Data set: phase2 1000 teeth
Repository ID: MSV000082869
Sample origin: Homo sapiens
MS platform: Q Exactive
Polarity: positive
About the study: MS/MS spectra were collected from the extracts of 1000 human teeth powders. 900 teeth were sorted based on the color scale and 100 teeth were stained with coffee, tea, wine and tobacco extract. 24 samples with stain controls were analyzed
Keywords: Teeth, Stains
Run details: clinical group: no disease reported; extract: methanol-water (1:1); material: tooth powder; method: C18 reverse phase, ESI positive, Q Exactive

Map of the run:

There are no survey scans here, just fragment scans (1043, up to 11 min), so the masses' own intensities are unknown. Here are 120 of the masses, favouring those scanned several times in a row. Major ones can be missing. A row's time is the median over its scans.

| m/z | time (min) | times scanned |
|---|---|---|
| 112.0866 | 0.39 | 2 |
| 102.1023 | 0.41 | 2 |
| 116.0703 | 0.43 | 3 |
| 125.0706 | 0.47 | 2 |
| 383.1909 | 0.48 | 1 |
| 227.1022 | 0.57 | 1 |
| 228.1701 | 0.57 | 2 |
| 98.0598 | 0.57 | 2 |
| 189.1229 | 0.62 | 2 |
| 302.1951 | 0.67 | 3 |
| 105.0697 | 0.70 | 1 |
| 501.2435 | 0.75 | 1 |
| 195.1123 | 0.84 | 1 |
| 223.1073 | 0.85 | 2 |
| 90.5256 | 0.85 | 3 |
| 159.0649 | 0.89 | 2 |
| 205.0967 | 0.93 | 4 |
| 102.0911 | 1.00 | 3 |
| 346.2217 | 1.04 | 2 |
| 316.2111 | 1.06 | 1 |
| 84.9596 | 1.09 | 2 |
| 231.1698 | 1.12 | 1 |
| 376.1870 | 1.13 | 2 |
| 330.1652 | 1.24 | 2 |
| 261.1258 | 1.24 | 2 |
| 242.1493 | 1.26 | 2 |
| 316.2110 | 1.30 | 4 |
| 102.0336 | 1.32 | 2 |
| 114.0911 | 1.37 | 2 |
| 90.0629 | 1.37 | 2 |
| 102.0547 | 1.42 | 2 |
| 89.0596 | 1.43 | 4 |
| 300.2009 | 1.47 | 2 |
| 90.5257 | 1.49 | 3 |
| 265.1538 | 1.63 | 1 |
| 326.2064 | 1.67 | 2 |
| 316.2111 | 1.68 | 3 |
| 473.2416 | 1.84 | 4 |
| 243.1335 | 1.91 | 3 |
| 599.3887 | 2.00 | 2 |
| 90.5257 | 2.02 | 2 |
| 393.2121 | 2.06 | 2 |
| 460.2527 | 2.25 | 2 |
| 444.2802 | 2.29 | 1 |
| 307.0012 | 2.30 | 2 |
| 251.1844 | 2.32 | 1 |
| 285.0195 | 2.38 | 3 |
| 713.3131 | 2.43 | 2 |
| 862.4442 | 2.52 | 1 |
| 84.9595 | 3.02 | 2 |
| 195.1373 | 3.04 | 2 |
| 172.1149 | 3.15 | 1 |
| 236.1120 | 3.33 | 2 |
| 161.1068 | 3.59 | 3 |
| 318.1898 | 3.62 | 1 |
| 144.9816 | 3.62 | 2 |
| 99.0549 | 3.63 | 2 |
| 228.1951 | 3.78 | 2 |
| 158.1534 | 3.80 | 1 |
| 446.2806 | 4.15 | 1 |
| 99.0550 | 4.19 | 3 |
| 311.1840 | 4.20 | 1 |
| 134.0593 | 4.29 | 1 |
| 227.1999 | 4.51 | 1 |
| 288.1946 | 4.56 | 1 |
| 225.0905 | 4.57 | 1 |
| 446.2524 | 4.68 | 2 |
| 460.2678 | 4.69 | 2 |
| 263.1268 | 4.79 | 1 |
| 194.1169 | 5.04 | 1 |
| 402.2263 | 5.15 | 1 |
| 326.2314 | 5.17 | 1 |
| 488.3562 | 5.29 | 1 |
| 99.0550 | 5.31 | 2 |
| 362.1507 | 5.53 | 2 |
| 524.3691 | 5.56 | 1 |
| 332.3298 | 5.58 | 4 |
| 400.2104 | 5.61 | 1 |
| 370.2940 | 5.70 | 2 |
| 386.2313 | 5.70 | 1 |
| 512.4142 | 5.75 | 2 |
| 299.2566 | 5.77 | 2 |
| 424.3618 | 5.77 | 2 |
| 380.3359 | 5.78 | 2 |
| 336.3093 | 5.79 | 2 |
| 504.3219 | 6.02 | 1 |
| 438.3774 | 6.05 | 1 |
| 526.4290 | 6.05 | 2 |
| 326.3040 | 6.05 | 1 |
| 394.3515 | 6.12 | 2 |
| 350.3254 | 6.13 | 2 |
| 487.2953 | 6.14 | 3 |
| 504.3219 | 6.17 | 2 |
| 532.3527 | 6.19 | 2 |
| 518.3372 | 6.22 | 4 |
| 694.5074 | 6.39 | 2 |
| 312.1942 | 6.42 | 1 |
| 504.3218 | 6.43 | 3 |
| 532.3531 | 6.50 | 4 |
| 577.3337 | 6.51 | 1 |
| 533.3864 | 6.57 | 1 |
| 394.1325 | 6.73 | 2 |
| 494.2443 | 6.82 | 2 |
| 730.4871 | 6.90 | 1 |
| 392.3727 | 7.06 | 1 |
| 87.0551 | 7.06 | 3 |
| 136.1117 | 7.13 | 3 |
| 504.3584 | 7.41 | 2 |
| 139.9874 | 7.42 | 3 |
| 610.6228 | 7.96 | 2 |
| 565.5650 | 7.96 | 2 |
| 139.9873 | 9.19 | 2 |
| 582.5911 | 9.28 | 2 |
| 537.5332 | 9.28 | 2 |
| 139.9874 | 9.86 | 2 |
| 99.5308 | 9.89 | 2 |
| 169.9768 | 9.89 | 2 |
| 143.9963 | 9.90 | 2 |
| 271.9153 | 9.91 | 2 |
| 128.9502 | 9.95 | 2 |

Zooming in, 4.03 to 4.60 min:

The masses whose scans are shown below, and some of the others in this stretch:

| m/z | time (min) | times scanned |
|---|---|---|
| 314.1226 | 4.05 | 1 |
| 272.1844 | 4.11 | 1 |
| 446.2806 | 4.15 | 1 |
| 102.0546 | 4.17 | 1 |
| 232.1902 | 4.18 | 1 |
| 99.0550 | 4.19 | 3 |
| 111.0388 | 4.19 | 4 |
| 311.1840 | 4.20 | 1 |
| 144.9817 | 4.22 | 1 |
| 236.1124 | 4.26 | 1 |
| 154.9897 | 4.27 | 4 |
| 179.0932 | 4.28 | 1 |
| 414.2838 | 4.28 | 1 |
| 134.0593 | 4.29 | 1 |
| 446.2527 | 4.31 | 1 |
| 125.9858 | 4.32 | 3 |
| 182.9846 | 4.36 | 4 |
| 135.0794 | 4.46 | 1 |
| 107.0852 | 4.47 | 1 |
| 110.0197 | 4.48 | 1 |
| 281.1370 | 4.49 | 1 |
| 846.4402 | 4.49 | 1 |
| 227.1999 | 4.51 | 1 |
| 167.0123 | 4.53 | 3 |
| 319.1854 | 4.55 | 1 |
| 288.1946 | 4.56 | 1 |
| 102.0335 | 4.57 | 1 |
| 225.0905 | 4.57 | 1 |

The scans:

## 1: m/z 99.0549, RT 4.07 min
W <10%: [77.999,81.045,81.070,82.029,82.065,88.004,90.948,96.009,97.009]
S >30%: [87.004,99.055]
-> Likely formula C4H6N2O ([M+H]+, ion C4H7N2O+).

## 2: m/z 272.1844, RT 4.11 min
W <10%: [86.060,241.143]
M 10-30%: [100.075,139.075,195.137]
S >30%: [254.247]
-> Likely formula C14H22O4 ([M+NH4]+, ion C14H26NO4+). Much of the strong signal is not assigned to this ion.

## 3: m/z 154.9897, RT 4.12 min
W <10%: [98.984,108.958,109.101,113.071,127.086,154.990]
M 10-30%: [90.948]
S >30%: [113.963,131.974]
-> Likely inorganic or metal-containing ion.

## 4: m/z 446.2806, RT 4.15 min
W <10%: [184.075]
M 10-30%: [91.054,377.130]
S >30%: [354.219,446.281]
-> [M]+ of C27H41ClNO2; best candidate, uncertain: Strepthonium A, CC(C)(C)CC(C)(C)c1ccc(OCCOCC[N+](C)(C)Cc2ccccc2)c(Cl)c1.
Candidates for C27H41ClNO2 [M]+, with the chance of each:
- 0.56 Strepthonium A, CC(C)(C)CC(C)(C)c1ccc(OCCOCC[N+](C)(C)Cc2ccccc2)c(Cl)c1
- 0.06 CC(C)(C)CC(C)(CCl)c1ccc(OCCOCC[N+](C)(C)Cc2ccccc2)cc1
- 0.38 other
Annotated peaks:
- 446.281: C27H41ClNO2+ (precursor)
- 354.219: C20H33ClNO2+ (C7H8 lost)
- 184.075: C12H10NO+
- 91.054: C7H7+

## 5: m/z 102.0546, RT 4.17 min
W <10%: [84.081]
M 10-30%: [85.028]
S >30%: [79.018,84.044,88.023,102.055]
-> Likely formula C4H7NO2 ([M+H]+, ion C4H8NO2+).

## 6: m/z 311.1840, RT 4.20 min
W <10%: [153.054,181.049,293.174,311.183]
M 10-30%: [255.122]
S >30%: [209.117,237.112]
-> Likely formula C17H26O5 ([M+H]+, ion C17H27O5+).
Annotated peaks:
- 311.183: C17H27O5+ (precursor)
- 293.174: C17H25O4+ (H2O lost)
- 255.122: C13H19O5+ (C4H8 lost)
- 237.112: C13H17O4+ (C4H10O lost)
- 209.117: C12H17O3+
- 181.049: C9H9O4+
- 153.054: C8H9O3+

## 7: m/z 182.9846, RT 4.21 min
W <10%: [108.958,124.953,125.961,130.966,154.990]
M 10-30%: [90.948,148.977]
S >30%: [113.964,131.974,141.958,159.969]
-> Likely inorganic or metal-containing ion.

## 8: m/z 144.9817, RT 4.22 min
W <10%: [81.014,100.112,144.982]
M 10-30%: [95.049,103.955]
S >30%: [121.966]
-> Likely inorganic or metal-containing ion.

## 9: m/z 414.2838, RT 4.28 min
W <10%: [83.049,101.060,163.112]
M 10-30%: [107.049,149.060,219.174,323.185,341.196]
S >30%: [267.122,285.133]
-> Composition C22H40NO6+; not identified further.

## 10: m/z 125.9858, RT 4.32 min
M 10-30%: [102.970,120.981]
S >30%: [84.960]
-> Reads as calcium adduct ion (CaC3H4NO2+).

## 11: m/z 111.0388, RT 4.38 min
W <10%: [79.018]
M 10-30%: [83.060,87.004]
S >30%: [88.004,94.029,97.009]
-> Unknown.

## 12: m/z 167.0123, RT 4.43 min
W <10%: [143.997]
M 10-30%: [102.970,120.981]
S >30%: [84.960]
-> Likely inorganic or metal-containing ion.

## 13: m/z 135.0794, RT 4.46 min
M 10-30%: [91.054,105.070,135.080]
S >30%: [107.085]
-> Likely formula C9H10O ([M+H]+, ion C9H11O+).
Candidates for C9H10O [M+H]+, with the chance of each:
- 0.15 3,4-Dimethylbenzaldehyde, Cc1ccc(C=O)cc1C
- 0.07 2,4-Dimethylbenzaldehyde, Cc1ccc(C=O)c(C)c1
- 0.04 3,5-Dimethylbenzaldehyde, Cc1cc(C)cc(C=O)c1
- 0.74 other
Annotated peaks:
- 135.080: C9H11O+ (precursor)
- 107.085: C8H11+ (CO lost)
- 105.070: C8H9+ (CH2O lost)
- 91.054: C7H7+ (C2H4O lost)

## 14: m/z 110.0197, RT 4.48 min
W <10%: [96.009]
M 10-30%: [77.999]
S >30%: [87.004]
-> Likely inorganic or metal-containing ion. A better scan would help confirm this.

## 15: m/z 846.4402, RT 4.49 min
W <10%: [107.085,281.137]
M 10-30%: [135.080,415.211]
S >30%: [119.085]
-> Tentative composition C48H64NO12+. Another ion of the same compound would help confirm this.
Annotated peaks:
- 415.211: C24H31O6+
- 281.137: C15H21O5+
- 135.080: C9H11O+
- 119.085: C9H11+
- 107.085: C8H11+

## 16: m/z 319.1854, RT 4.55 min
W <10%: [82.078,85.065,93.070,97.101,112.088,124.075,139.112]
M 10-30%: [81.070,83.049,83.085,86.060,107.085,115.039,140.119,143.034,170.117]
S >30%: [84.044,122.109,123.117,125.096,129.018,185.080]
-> By mass alone: 139.112 C9H15O+, 125.096 C8H13O+, 124.075 C7H10NO+, 123.117 C9H15+, 115.039 C5H7O3+, 107.085 C8H11+, 97.101 C7H13+, 86.060 C4H8NO+, 84.044 C4H6NO+, 83.085 C6H11+, 83.049 C5H7O+, 81.070 C6H9+. Commonly read as 84.044 (glutamate or glutamine fragment), though other structures fit.

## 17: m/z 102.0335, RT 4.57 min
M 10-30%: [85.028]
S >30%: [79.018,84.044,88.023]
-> Not annotated.

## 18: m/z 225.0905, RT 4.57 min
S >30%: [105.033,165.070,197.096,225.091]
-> [M+H-H2O]+ of C15H14O3; best candidate, uncertain: methyl 2-hydroxy-2,2-diphenylacetate, COC(=O)C(O)(c1ccccc1)c1ccccc1.
Candidates for C15H14O3 [M+H-H2O]+, with the chance of each:
- 0.69 methyl 2-hydroxy-2,2-diphenylacetate, COC(=O)C(O)(c1ccccc1)c1ccccc1
- 0.31 other
Annotated peaks:
- 225.091: C15H13O2+ (precursor)
- 197.096: C14H13O+ (CO lost)
- 165.070: C13H9+ (C2H4O2 lost)
- 105.033: C7H5O+

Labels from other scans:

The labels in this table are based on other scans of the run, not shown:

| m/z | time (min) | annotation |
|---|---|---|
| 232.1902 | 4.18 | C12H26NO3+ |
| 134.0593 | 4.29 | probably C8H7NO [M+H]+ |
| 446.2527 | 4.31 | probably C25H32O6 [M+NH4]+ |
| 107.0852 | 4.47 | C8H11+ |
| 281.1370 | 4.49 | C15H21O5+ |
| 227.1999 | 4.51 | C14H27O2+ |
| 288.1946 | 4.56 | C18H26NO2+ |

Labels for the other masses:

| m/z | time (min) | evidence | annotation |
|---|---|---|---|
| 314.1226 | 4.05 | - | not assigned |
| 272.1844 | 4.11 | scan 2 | probably C14H22O4 [M+NH4]+ (the spectrum may be mixed) |
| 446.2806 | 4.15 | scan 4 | tentatively Strepthonium A, C27H41ClNO2 [M]+ |
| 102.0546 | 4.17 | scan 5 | probably C4H7NO2 [M+H]+ |
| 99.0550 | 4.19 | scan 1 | probably C4H6N2O [M+H]+ |
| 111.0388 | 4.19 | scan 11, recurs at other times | not assigned (perhaps background, or a peak's tail) |
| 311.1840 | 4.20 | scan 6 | probably C17H26O5 [M+H]+ |
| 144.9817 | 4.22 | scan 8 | probably an inorganic or metal-containing ion |
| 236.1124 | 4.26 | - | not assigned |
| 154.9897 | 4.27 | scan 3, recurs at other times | probably an inorganic or metal-containing ion (perhaps background, or a peak's tail) |
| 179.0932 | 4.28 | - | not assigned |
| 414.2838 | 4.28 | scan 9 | probably C22H40NO6+ |
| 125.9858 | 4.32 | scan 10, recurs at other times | probably a calcium adduct ion (perhaps background, or a peak's tail) |
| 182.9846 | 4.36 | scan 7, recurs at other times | probably an inorganic or metal-containing ion (perhaps background, or a peak's tail) |
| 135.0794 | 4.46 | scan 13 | probably C9H10O [M+H]+ |
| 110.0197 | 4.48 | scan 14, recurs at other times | probably an inorganic or metal-containing ion (perhaps background, or a peak's tail) |
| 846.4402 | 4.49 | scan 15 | tentatively C48H64NO12+ |
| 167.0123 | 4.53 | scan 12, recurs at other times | probably an inorganic or metal-containing ion (perhaps background, or a peak's tail) |
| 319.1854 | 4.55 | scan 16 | not assigned |
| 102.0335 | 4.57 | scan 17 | not assigned |
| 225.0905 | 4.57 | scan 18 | tentatively methyl 2-hydroxy-2,2-diphenylacetate, C15H14O3 [M+H-H2O]+ |